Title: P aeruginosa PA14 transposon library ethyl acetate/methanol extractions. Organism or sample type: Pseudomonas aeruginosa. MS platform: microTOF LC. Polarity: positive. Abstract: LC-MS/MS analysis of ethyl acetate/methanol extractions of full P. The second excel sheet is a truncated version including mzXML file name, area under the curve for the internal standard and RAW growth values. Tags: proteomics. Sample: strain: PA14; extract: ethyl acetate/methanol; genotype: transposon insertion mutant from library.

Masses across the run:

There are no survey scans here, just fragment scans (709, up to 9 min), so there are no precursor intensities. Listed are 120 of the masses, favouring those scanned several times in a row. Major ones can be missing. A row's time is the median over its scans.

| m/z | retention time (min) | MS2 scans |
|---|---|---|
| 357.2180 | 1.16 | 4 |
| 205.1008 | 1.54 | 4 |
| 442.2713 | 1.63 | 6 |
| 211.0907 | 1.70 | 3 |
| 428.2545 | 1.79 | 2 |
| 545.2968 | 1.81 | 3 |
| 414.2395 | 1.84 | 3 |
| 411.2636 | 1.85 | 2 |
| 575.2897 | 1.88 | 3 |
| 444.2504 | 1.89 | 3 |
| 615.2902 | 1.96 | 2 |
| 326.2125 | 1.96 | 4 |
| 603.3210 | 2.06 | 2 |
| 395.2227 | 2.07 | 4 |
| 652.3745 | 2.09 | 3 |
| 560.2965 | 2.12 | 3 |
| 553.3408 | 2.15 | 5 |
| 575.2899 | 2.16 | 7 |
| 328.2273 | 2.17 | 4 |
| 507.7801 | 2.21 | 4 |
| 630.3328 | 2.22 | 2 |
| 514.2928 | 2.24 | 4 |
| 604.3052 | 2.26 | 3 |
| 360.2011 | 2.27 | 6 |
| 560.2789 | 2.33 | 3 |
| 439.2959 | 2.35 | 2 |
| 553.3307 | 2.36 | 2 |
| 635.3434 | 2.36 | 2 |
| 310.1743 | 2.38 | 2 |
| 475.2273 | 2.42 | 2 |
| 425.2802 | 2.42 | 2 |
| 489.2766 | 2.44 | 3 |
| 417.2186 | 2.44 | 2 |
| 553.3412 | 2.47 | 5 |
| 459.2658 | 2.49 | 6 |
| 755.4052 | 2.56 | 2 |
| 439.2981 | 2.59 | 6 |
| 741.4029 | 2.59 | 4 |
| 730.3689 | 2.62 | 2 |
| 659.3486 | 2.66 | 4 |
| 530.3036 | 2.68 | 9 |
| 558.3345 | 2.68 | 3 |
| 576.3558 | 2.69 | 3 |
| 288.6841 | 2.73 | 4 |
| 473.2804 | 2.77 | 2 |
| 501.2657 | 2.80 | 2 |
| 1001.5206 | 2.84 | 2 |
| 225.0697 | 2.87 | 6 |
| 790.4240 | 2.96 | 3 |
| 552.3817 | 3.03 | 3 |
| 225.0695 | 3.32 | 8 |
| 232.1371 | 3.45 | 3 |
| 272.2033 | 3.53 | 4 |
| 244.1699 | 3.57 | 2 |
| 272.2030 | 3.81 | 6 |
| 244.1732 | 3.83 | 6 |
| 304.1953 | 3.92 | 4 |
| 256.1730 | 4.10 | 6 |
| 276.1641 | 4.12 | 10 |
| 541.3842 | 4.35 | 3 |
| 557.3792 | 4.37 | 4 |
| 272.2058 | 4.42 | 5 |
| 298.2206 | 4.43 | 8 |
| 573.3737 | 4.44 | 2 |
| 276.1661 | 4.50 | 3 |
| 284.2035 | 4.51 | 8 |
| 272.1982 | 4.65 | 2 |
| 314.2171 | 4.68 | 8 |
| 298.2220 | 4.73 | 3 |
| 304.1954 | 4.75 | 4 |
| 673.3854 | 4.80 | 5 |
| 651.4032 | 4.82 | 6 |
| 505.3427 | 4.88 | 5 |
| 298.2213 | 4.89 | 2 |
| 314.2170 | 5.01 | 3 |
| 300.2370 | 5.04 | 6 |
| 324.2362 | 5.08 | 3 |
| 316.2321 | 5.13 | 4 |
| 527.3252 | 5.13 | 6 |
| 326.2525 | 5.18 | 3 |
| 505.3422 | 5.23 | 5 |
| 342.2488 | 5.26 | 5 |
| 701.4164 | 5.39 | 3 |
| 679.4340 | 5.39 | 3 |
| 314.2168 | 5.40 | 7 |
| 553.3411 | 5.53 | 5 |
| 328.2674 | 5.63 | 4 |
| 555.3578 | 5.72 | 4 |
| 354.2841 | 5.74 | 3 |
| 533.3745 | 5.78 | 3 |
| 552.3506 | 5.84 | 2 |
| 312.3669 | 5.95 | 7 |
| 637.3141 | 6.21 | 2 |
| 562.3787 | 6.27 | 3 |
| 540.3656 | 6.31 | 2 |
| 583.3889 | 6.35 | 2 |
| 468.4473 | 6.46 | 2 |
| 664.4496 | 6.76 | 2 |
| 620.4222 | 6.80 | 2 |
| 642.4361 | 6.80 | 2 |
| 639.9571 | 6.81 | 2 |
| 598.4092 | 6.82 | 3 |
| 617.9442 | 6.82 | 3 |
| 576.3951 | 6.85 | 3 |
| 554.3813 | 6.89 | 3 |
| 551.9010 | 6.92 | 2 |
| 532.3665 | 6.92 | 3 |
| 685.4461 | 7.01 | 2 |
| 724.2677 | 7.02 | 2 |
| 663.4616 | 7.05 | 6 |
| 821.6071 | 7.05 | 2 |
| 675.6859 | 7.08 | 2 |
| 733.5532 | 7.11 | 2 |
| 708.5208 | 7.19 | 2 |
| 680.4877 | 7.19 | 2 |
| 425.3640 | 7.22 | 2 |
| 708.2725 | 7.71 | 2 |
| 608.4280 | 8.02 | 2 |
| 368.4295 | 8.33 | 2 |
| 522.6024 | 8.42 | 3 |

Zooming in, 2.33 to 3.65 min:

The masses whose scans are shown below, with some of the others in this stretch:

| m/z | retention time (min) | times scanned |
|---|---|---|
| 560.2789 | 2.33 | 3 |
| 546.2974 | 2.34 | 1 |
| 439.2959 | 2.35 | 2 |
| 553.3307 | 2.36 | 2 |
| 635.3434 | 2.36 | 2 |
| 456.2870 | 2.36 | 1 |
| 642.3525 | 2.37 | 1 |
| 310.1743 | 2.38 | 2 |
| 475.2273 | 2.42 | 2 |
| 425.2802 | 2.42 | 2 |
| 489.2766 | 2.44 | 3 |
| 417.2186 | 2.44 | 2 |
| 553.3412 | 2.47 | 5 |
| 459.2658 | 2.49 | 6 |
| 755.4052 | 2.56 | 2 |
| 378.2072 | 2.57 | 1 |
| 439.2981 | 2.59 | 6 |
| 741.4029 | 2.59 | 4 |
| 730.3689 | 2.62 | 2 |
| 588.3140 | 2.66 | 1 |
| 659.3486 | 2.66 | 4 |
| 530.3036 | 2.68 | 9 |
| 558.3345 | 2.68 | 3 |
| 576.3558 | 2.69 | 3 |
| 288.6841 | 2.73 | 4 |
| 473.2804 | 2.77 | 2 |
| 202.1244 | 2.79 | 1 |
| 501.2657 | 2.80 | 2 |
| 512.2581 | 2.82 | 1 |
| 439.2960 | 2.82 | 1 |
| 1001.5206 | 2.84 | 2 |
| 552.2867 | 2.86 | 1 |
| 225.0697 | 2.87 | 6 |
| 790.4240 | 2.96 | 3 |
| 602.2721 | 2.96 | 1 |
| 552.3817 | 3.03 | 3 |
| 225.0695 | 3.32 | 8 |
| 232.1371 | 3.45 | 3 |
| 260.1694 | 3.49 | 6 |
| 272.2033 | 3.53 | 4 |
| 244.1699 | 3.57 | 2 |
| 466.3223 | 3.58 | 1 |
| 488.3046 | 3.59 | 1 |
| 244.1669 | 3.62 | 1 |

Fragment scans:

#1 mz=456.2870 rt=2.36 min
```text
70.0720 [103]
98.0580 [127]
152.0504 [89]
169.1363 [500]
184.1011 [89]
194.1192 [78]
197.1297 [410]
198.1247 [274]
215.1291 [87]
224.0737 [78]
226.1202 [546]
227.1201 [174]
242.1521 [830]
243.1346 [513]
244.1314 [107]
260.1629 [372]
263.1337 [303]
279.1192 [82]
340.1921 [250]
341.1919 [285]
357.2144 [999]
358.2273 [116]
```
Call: C21H38N5O6+; most likely C21H37N5O6 as [M+H]+. No structure assigned. This scan alone may not settle the call.
Fragment ions: m/z 152.0504 C11H6N+ | m/z 194.1192 C11H16NO2+ | m/z 197.1297 C10H17N2O2+ | m/z 198.1247 C9H16N3O2+ | m/z 227.1201 C14H15N2O+ | m/z 243.1346 C11H19N2O4+ | m/z 263.1337 C9H19N4O5+ | m/z 341.1919 C18H29O6+ | m/z 357.2144 C16H29N4O5+ | m/z 358.2273 C19H28N5O2+
Structure candidates for C21H37N5O6 [M+H]+, most likely first: CC(C)CC(NC(=O)C(CCC(N)=O)NC(=O)C1CCCN1C(=O)C(N)C(C)C)C(=O)O (in silico) (0.09) | CCC(C)C(NC(=O)C(CCC(N)=O)NC(=O)C1CCCN1C(=O)C(N)C(C)C)C(=O)O (in silico) (0.03) | other (0.88)

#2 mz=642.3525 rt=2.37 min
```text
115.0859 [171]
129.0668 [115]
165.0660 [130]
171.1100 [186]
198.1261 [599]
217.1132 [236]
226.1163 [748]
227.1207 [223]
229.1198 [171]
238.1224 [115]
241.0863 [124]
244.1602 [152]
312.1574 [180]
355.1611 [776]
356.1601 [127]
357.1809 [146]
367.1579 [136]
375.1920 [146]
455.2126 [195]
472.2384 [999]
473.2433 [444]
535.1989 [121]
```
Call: C28H48N7O10+; most likely C28H47N7O10 as [M+H]+. No structure assigned. This scan alone may not settle the call.
Fragment ions: m/z 115.0859 C5H11N2O+ | m/z 129.0668 C5H9N2O2+ | m/z 165.0660 C8H9N2O2+ | m/z 198.1261 C14H16N+ | m/z 238.1224 C16H16NO+

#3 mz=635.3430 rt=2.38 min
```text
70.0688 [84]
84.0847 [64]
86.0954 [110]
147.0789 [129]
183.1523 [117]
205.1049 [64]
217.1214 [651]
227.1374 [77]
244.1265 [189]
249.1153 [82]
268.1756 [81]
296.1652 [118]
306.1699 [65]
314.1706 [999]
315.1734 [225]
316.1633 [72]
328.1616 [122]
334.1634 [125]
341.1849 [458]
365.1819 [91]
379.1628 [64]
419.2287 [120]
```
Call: Ion formula probably C30H47N6O9+. This scan alone may not settle the call.
Fragment ions: m/z 86.0954 C5H12N+ | m/z 249.1153 C15H13N4+ | m/z 296.1652 C19H22NO2+ | m/z 379.1628 C17H23N4O6+

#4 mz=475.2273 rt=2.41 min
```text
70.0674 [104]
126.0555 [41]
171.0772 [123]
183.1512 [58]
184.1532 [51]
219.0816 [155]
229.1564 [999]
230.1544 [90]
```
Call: Ion formula probably C20H35N4O7S+. This scan alone may not settle the call.
Fragment ions: m/z 126.0555 C6H8NO2+ | m/z 171.0772 C7H11N2O3+ | m/z 183.1512 C10H19N2O+ | m/z 230.1544 C15H20NO+

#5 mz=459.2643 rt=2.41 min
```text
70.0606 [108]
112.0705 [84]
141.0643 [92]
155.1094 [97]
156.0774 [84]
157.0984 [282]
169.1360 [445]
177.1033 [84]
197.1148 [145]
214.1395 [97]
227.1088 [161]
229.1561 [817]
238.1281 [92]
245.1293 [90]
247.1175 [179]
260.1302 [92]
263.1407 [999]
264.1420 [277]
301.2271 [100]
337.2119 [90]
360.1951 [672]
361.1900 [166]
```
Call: Ion formula probably C24H35N4O5+. This scan alone may not settle the call.
Fragment ions: m/z 141.0643 C6H9N2O2+ | m/z 156.0774 C6H10N3O2+ | m/z 157.0984 C7H13N2O2+ | m/z 177.1033 C10H13N2O+ | m/z 197.1148 C6H17N2O5+ | m/z 227.1088 C15H15O2+ | m/z 245.1293 C14H17N2O2+ | m/z 247.1175 C12H15N4O2+ | m/z 260.1302 C15H18NO3+ | m/z 301.2271 C19H29N2O+ | m/z 337.2119 C18H29N2O4+
Structure candidates for C24H34N4O5 [M+H]+, most likely first: CC(C)C(N)C(=O)N1CCCC1C(=O)N1CCCC1C(=O)NC(Cc1ccccc1)C(=O)O (in silico) (0.08) | CC(C)C(NC(=O)C1CCCN1)C(=O)N1CCCC1C(=O)NC(Cc1ccccc1)C(=O)O (in silico) (0.04) | CC(C)C(N)C(=O)N1CCCC1C(=O)NC(Cc1ccccc1)C(=O)N1CCCC1C(=O)O (in silico) (0.03) | other (0.85)

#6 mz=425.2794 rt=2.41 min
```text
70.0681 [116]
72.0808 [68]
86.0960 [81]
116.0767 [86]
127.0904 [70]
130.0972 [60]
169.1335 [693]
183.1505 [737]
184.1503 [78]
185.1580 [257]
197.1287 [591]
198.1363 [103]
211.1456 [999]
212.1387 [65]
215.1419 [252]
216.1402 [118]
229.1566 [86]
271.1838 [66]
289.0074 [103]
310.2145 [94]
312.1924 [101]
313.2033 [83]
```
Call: C21H37N4O5+; most likely C21H36N4O5 as [M+H]+. No structure assigned. This scan alone may not settle the call.
Fragment ions: m/z 72.0808 C4H10N+ | m/z 86.0960 C5H12N+ | m/z 130.0972 C5H12N3O+ | m/z 169.1335 C9H17N2O+ | m/z 183.1505 C10H19N2O+ | m/z 197.1287 C10H17N2O2+ | m/z 212.1387 C10H18N3O2+ | m/z 215.1419 C15H19O+ | m/z 216.1402 C14H18NO+ | m/z 310.2145 C16H28N3O3+
Structure candidates for C21H36N4O5 [M+H]+, most likely first: CC(C)CC(N)C(=O)N1CCCC1C(=O)NC(C(=O)N1CCCC1C(=O)O)C(C)C (in silico) (0.12) | CCC(C)C(N)C(=O)N1CCCC1C(=O)NC(C(=O)N1CCCC1C(=O)O)C(C)C (in silico) (0.04) | other (0.84)

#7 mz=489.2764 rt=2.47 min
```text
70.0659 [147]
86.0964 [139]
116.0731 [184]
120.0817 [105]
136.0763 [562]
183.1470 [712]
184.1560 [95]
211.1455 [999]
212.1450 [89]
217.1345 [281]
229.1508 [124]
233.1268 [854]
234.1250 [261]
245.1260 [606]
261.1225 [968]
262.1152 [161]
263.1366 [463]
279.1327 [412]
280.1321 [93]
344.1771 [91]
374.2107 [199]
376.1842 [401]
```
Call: Tentatively CC(C)CC(N)C(=O)N1CCCC1C(=O)NC(Cc1ccc(O)cc1)C(=O)N1CCCC1C(=O)O or a related isomer (C25H36N4O6, [M+H]+). Likely class: Polypeptides. This scan alone may not settle the call.
Fragment ions: m/z 70.0659 C4H8N+ | m/z 86.0964 C5H12N+ | m/z 120.0817 C8H10N+ | m/z 136.0763 C8H10NO+ | m/z 183.1470 C10H19N2O+ | m/z 211.1455 C11H19N2O2+ | m/z 212.1450 C15H18N+ | m/z 217.1345 C13H17N2O+ | m/z 261.1225 C14H17N2O3+ | m/z 344.1771 C22H22N3O+ | m/z 376.1842 C19H26N3O5+
Structure candidates for C25H36N4O6 [M+H]+, most likely first: CC(C)CC(N)C(=O)N1CCCC1C(=O)NC(Cc1ccc(O)cc1)C(=O)N1CCCC1C(=O)O (0.27) | CCC(C)C(N)C(=O)N1CCCC1C(=O)NC(Cc1ccc(O)cc1)C(=O)N1CCCC1C(=O)O (in silico) (0.04) | other (0.69)

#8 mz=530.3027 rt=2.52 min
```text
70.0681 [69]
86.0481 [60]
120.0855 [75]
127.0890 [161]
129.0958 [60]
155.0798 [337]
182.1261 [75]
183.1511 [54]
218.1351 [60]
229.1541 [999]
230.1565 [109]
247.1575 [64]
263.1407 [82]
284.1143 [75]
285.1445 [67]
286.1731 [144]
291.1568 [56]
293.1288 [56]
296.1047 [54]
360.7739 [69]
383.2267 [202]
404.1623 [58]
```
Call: Tentatively CCC(C)C(NC(=O)C1CCCN1C(=O)CNC(=O)C1CCCN1C(=O)C(N)Cc1ccccc1)C(=O)O or a related isomer (C27H39N5O6, [M+H]+). Likely class: Polypeptides. This scan alone may not settle the call.
Fragment ions: m/z 183.1511 C10H19N2O+ | m/z 229.1541 C11H21N2O3+ | m/z 247.1575 C13H19N4O+ | m/z 285.1445 C13H21N2O5+ | m/z 293.1288 C18H17N2O2+ | m/z 296.1047 C16H14N3O3+
Structure candidates for C27H39N5O6 [M+H]+, most likely first: CCC(C)C(NC(=O)C1CCCN1C(=O)CNC(=O)C1CCCN1C(=O)C(N)Cc1ccccc1)C(=O)O (0.29) | CC(C)CC(NC(=O)C1CCCN1C(=O)CNC(=O)C1CCCN1C(=O)C(N)Cc1ccccc1)C(=O)O (in silico) (0.07) | CCC(C)C(NC(=O)C1CCCN1C(=O)C(Cc1ccccc1)NC(=O)C1CCCN1C(=O)CN)C(=O)O (0.03) | other (0.61)

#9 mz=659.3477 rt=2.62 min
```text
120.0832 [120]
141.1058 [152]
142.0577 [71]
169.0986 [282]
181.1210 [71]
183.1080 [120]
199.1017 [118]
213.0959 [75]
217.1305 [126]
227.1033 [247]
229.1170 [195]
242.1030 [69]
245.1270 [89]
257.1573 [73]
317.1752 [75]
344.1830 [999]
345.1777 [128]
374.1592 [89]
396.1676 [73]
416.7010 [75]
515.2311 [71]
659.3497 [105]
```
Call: C32H47N6O9+; most likely C32H46N6O9 as [M+H]+. No structure assigned. Likely class: Carboxylic acids and derivatives. This scan alone may not settle the call.
Fragment ions: m/z 169.0986 C8H13N2O2+ | m/z 183.1080 C4H15N4O4+ | m/z 199.1017 C4H15N4O5+ | m/z 217.1305 C8H17N4O3+ | m/z 257.1573 C6H21N6O5+
Structure candidates for C32H46N6O9 [M+H]+, most likely first: CC(N)C(=O)N1CCCC1C(=O)NC(Cc1ccccc1)C(=O)N1CCCC1C(=O)NC(CCC(=O)O)C(=O)NC(C(=O)O)C(C)C (in silico) (0.20) | other (0.80)

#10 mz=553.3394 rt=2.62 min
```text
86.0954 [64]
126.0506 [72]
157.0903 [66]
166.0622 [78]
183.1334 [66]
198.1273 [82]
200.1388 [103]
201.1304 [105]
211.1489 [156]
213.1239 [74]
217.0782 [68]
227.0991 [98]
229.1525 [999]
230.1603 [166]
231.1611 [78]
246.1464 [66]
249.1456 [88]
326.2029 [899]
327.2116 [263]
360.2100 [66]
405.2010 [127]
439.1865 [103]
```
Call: Tentatively CCC(C)C(NC(=O)C(N)CC(N)=O)C(=O)N1CCCC1C(=O)N1CCCC1C(=O)NC(CC(C)C)C(=O)O or a related isomer (C26H44N6O7, [M+H]+). Likely class: Polypeptides. This scan alone may not settle the call.
Fragment ions: m/z 86.0954 C5H12N+ | m/z 166.0622 C7H8N3O2+ | m/z 183.1334 C7H15N6+ | m/z 198.1273 C14H16N+ | m/z 200.1388 C9H18N3O2+ | m/z 213.1239 C10H17N2O3+ | m/z 227.0991 C5H15N4O6+ | m/z 229.1525 C11H21N2O3+ | m/z 230.1603 C9H20N5O2+ | m/z 326.2029 C11H28N5O6+ | m/z 405.2010 C21H29N2O6+
Structure candidates for C26H44N6O7 [M+H]+, most likely first: CCC(C)C(NC(=O)C(N)CC(N)=O)C(=O)N1CCCC1C(=O)N1CCCC1C(=O)NC(CC(C)C)C(=O)O (0.28) | CCC(C)C(NC(=O)C1CCCN1C(=O)C1CCCN1C(=O)C(NC(=O)C(N)CC(N)=O)C(C)CC)C(=O)O (in silico) (0.08) | other (0.64)

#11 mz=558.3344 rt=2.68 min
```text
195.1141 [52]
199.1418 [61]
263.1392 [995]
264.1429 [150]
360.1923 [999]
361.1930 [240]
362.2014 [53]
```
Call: [M+H]+ of C29H43N5O6; probably CC(C)C(N)C(=O)NC(C(=O)N1CCCC1C(=O)N1CCCC1C(=O)NC(Cc1ccccc1)C(=O)O)C(C)C or a near isomer. Likely class: Polypeptides.
Fragment ions: m/z 195.1141 C10H15N2O2+ | m/z 263.1392 C14H19N2O3+ | m/z 360.1923 C19H26N3O4+ | m/z 362.2014 C14H28N5O6+

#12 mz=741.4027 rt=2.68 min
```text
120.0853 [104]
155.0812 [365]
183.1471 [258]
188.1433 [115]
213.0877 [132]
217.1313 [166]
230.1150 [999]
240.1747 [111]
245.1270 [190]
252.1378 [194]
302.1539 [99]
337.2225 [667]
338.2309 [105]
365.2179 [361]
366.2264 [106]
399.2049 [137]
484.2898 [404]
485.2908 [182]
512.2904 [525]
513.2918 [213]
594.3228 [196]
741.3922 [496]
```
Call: Tentatively CCC(C)C(NC(=O)C1CCCN1C(=O)CNC(=O)C1CCCN1C(=O)C(N)Cc1ccccc1)C(=O)N1CCCC1C(=O)NC(CC(N)=O)C(=O)O or a related isomer (C36H52N8O9, [M+H]+).
Fragment ions: m/z 155.0812 C7H11N2O2+ | m/z 188.1433 C13H18N+ | m/z 240.1747 C17H22N+ | m/z 252.1378 C17H18NO+ | m/z 741.3922 precursor

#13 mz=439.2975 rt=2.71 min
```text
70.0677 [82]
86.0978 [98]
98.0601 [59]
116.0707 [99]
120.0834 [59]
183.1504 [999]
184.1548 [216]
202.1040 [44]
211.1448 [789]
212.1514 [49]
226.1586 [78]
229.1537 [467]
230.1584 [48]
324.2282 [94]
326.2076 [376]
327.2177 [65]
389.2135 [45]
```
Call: C22H39N4O5+; most likely C22H38N4O5 as [M+H]+. No structure assigned. This scan alone may not settle the call.
Fragment ions: m/z 86.0978 C5H12N+ | m/z 98.0601 C5H8NO+ | m/z 116.0707 C5H10NO2+ | m/z 183.1504 C10H19N2O+ | m/z 211.1448 C11H19N2O2+ | m/z 226.1586 C16H20N+ | m/z 229.1537 C11H21N2O3+ | m/z 324.2282 C17H30N3O3+

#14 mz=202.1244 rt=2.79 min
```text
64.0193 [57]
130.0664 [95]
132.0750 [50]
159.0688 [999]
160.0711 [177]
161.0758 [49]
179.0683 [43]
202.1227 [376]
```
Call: C13H16NO+; most likely C13H15NO as [M+H]+. No structure assigned. This scan alone may not settle the call.
Fragment ions: m/z 64.0193 C4H2N+ | m/z 130.0664 C9H8N+ | m/z 202.1227 precursor
Structure candidates for C13H15NO [M+H]+, most likely first: 2-butyl-1H-quinolin-4-one, CCCCc1cc(=O)c2ccccc2[nH]1 (0.46) | 2-(2-methylpropyl)-1H-quinolin-4-one, CC(C)Cc1cc(=O)c2ccccc2[nH]1 (0.04) | other (0.50)

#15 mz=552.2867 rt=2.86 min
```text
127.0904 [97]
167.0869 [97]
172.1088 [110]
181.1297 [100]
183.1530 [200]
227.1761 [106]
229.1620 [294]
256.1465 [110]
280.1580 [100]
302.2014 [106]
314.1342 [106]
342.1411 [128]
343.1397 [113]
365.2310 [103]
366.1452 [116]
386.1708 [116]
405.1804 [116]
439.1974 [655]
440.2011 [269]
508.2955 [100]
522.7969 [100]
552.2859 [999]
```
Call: Ion formula probably C27H39N5NaO6+. This scan alone may not settle the call.
Fragment ions: m/z 167.0869 C13H11+ | m/z 229.1620 C8H22N4NaO2+ | m/z 256.1465 C15H18N3O+ | m/z 280.1580 C16H18N5+
Structure candidates for C27H39N5O6 [M+Na]+, most likely first: CC(C)CC(NC(=O)C1CCCN1C(=O)C(Cc1ccccc1)NC(=O)C1CCCN1C(=O)CN)C(=O)O (0.04) | CCC(C)C(NC(=O)C1CCCN1C(=O)C(Cc1ccccc1)NC(=O)C1CCCN1C(=O)CN)C(=O)O (0.03) | CCC(C)C(NC(=O)C1CCCN1C(=O)C(Cc1ccccc1)NC(=O)CNC(=O)C1CCCN1)C(=O)O (in silico) (0.03) | other (0.90)

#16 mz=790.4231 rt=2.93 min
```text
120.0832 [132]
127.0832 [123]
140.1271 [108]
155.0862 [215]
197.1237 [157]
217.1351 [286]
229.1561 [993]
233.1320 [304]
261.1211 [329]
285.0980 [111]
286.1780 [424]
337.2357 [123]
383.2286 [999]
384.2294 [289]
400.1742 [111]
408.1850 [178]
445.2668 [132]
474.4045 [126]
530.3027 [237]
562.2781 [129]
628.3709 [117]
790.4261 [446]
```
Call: Tentatively CCC(C)C(NC(=O)C1CCCN1C(=O)CNC(=O)C1CCCN1C(=O)C(Cc1ccccc1)NC(=O)C1CCCN1C(=O)C(N)Cc1ccc(O)cc1)C(=O)O or a related isomer (C41H55N7O9, [M+H]+).
Fragment ions: m/z 155.0862 C12H11+ | m/z 197.1237 C5H17N4O4+ | m/z 217.1351 C13H17N2O+ | m/z 233.1320 C18H17+

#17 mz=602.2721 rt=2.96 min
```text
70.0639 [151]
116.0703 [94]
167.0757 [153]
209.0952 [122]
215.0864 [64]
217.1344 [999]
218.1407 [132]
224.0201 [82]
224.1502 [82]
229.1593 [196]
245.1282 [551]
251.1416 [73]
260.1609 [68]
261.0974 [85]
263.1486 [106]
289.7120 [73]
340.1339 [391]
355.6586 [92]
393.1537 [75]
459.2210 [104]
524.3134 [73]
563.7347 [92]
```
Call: C29H40N5O7S+; most likely C29H39N5O7S as [M+H]+. No structure assigned. This scan alone may not settle the call.
Fragment ions: m/z 70.0639 C4H8N+ | m/z 116.0703 C5H10NO2+ | m/z 245.1282 C14H17N2O2+ | m/z 260.1609 C11H22N3O4+
Structure candidates for C29H39N5O7S [M+H]+, most likely first: CSCCC(NC(=O)C1CCC(=O)N1)C(=O)N1CCCC1C(=O)NC(Cc1ccccc1)C(=O)N1CCCC1C(=O)O (in silico) (0.16) | other (0.84)

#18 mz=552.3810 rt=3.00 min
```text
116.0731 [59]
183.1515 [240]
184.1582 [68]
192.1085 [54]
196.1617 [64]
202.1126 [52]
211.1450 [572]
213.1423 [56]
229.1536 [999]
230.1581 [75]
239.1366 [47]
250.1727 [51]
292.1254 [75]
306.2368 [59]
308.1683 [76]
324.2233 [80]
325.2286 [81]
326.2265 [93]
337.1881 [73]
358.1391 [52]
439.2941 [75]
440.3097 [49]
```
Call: Ion formula probably C28H50N5O6+.
Fragment ions: m/z 192.1085 C5H14N5O3+ | m/z 211.1450 C11H19N2O2+ | m/z 229.1536 C11H21N2O3+ | m/z 292.1254 C9H18N5O6+ | m/z 306.2368 C14H32N3O4+ | m/z 324.2233 C12H30N5O5+ | m/z 326.2265 C13H32N3O6+ | m/z 337.1881 C16H25N4O4+ | m/z 440.3097 C23H42N3O5+
Structure candidates for C28H49N5O6 [M+H]+, most likely first: CCC(C)C(N)C(=O)N1CCCC1C(=O)NC(C(=O)N1CCCC1C(=O)NC(C(=O)O)C(C)CC)C(C)CC (in silico) (0.13) | other (0.87)

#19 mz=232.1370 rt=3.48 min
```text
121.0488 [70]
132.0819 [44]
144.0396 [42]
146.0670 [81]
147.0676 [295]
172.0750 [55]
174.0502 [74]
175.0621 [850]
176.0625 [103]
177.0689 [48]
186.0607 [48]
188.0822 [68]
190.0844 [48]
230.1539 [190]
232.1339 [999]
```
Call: C14H18NO2+; most likely C14H17NO2 as [M+H]+. No structure assigned.
Fragment ions: m/z 132.0819 C9H10N+ | m/z 172.0750 C11H10NO+ | m/z 190.0844 C11H12NO2+ | m/z 232.1339 precursor

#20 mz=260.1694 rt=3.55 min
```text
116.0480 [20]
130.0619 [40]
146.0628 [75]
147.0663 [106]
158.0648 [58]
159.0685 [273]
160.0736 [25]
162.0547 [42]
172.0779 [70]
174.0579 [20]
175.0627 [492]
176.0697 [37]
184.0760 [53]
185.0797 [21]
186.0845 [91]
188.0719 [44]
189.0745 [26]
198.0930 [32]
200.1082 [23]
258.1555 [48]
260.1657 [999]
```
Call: Probably not a sample metabolite as such: calcium adduct ion, CaC15H26N+.

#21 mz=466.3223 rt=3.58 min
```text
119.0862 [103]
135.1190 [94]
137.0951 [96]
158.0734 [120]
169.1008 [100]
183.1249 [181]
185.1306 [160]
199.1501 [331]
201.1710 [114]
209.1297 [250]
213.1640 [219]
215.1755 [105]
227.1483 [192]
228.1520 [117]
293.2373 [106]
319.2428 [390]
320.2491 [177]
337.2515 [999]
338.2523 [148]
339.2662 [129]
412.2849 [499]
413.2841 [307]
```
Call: Ion formula probably C26H44NO6+.
Fragment ions: m/z 119.0862 C9H11+ | m/z 137.0951 C9H13O+ | m/z 169.1008 C13H13+ | m/z 185.1306 C14H17+ | m/z 199.1501 C15H19+ | m/z 213.1640 C16H21+ | m/z 319.2428 C24H31+ | m/z 337.2515 C24H33O+ | m/z 339.2662 C24H35O+ | m/z 412.2849 C26H38NO3+

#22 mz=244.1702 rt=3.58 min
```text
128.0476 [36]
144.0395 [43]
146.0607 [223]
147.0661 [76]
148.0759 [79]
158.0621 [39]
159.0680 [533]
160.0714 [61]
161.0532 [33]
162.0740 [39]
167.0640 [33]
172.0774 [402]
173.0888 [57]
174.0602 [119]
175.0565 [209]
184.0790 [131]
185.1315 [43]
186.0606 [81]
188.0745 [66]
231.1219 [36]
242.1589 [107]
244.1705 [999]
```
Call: C16H22NO+; most likely C16H21NO as [M+H]+. No structure assigned.
Fragment ions: m/z 128.0476 C9H6N+ | m/z 146.0607 C9H8NO+ | m/z 148.0759 C9H10NO+ | m/z 172.0774 C11H10NO+ | m/z 185.1315 C14H17+ | m/z 244.1705 precursor
Structure candidates for C16H21NO [M+H]+, most likely first: HHQ, CCCCCCCc1cc(=O)c2ccccc2[nH]1 (0.08) | 2-(5-methylhexyl)-1H-quinolin-4-one, CC(C)CCCCc1cc(=O)c2ccccc2[nH]1 (0.04) | other (0.88)

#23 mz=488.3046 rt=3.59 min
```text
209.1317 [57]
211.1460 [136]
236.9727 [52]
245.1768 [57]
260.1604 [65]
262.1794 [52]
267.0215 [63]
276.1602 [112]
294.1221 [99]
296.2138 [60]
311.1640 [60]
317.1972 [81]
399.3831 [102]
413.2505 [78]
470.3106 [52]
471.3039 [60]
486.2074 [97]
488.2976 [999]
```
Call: C26H43NNaO6+; most likely C26H43NO6 as [M+Na]+. No structure assigned. Likely class: Steroids and steroid derivatives. This scan alone may not settle the call.
Fragment ions: m/z 260.1604 C14H23NNaO2+ | m/z 311.1640 C18H24NaO3+ | m/z 317.1972 C16H29O6+ | m/z 488.2976 precursor
Structure candidates for C26H43NO6 [M+Na]+, most likely first: CC(CCC(=O)NCC(=O)O)C1CCC2C3(O)CCC4CC(O)CCC4(C)C3CC(O)C12C (0.09) | glycocholic acid, CC(CCC(=O)NCC(=O)O)C1CCC2C3C(O)CC4CC(O)CCC4(C)C3CC(O)C12C (0.07) | glycohyocholic acid, CC(CCC(=O)NCC(=O)O)C1CCC2C3C(O)C(O)C4CC(O)CCC4(C)C3CCC12C (0.05) | CC(CCC(=O)NCC(=O)O)C1CCC2C3CC(O)C4CC(O)CCC4(C)C3CC(O)C12C (0.04) | other (0.75)

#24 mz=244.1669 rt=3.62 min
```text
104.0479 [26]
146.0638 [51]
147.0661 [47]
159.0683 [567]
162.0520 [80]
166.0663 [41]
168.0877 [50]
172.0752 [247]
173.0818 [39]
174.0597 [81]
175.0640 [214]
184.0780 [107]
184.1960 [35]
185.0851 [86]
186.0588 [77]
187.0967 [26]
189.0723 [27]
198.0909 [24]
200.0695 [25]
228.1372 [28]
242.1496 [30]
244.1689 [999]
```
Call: C16H22NO+; most likely C16H21NO as [M+H]+. No structure assigned. Likely class: Quinolines and derivatives.
Fragment ions: m/z 104.0479 C7H6N+ | m/z 172.0752 C11H10NO+ | m/z 228.1372 C15H18NO+ | m/z 244.1689 precursor

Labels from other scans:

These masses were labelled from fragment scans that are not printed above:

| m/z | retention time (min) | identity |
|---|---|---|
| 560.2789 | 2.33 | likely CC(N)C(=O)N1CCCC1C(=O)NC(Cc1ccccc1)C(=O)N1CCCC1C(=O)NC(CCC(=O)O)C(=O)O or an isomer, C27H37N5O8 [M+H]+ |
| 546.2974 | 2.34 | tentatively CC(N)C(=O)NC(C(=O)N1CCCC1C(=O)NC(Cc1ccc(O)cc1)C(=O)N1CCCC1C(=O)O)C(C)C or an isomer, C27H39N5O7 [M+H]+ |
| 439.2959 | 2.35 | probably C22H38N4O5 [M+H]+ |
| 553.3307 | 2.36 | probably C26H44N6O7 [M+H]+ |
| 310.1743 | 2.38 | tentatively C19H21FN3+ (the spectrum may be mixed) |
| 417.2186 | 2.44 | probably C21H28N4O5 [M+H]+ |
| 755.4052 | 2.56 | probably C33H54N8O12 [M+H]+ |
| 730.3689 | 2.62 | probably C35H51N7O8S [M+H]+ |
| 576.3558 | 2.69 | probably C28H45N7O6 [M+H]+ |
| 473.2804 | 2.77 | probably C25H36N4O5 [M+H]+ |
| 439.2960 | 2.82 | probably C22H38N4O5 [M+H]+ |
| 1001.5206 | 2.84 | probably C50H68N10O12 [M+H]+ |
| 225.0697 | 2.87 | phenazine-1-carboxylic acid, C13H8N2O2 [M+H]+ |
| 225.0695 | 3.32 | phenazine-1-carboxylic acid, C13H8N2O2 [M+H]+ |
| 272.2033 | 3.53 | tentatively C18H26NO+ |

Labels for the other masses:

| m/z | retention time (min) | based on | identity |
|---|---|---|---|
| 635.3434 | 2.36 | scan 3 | tentatively C30H47N6O9+ |
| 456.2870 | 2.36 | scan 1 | probably C21H37N5O6 [M+H]+ |
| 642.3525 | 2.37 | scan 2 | probably C28H47N7O10 [M+H]+ |
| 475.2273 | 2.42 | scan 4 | tentatively C20H35N4O7S+ |
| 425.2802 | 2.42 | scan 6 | probably C21H36N4O5 [M+H]+ |
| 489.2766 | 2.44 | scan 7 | tentatively CC(C)CC(N)C(=O)N1CCCC1C(=O)NC(Cc1ccc(O)cc1)C(=O)N1CCCC1C(=O)O or an isomer, C25H36N4O6 [M+H]+ |
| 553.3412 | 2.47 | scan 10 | tentatively CCC(C)C(NC(=O)C(N)CC(N)=O)C(=O)N1CCCC1C(=O)N1CCCC1C(=O)NC(CC(C)C)C(=O)O or an isomer, C26H44N6O7 [M+H]+ |
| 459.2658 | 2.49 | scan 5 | tentatively C24H35N4O5+ |
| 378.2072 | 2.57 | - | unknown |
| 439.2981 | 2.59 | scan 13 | probably C22H38N4O5 [M+H]+ |
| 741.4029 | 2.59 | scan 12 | tentatively CCC(C)C(NC(=O)C1CCCN1C(=O)CNC(=O)C1CCCN1C(=O)C(N)Cc1ccccc1)C(=O)N1CCCC1C(=O)NC(CC(N)=O)C(=O)O or an isomer, C36H52N8O9 [M+H]+ |
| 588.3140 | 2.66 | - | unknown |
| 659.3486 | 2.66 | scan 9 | probably C32H46N6O9 [M+H]+ |
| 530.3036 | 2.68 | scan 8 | tentatively CCC(C)C(NC(=O)C1CCCN1C(=O)CNC(=O)C1CCCN1C(=O)C(N)Cc1ccccc1)C(=O)O or an isomer, C27H39N5O6 [M+H]+ |
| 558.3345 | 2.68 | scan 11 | likely CC(C)C(N)C(=O)NC(C(=O)N1CCCC1C(=O)N1CCCC1C(=O)NC(Cc1ccccc1)C(=O)O)C(C)C or an isomer, C29H43N5O6 [M+H]+ |
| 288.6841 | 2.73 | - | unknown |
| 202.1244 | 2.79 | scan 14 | probably C13H15NO [M+H]+ |
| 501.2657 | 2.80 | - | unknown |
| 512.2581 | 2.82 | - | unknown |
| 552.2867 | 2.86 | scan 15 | tentatively C27H39N5NaO6+ |
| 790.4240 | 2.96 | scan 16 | tentatively CCC(C)C(NC(=O)C1CCCN1C(=O)CNC(=O)C1CCCN1C(=O)C(Cc1ccccc1)NC(=O)C1CCCN1C(=O)C(N)Cc1ccc(O)cc1)C(=O)O or an isomer, C41H55N7O9 [M+H]+ |
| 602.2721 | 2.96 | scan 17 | probably C29H39N5O7S [M+H]+ |
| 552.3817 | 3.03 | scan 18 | tentatively C28H50N5O6+ |
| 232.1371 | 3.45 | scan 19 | probably C14H17NO2 [M+H]+ |
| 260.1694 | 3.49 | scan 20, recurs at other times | probably a calcium adduct ion (perhaps background, or a peak's tail) |
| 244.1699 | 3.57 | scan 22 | probably C16H21NO [M+H]+ |
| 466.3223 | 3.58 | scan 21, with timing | probably [M+H]+ of the molecule that gives 488.3046 (C26H43NO6) |
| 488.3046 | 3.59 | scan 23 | probably C26H43NO6 [M+Na]+ |
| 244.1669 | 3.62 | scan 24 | probably C16H21NO [M+H]+ |

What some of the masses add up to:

- At 3.59 min, 2 masses probably come from one molecule, C26H43NO6: 488.3046 [M+Na]+ and 466.3223 [M+H]+.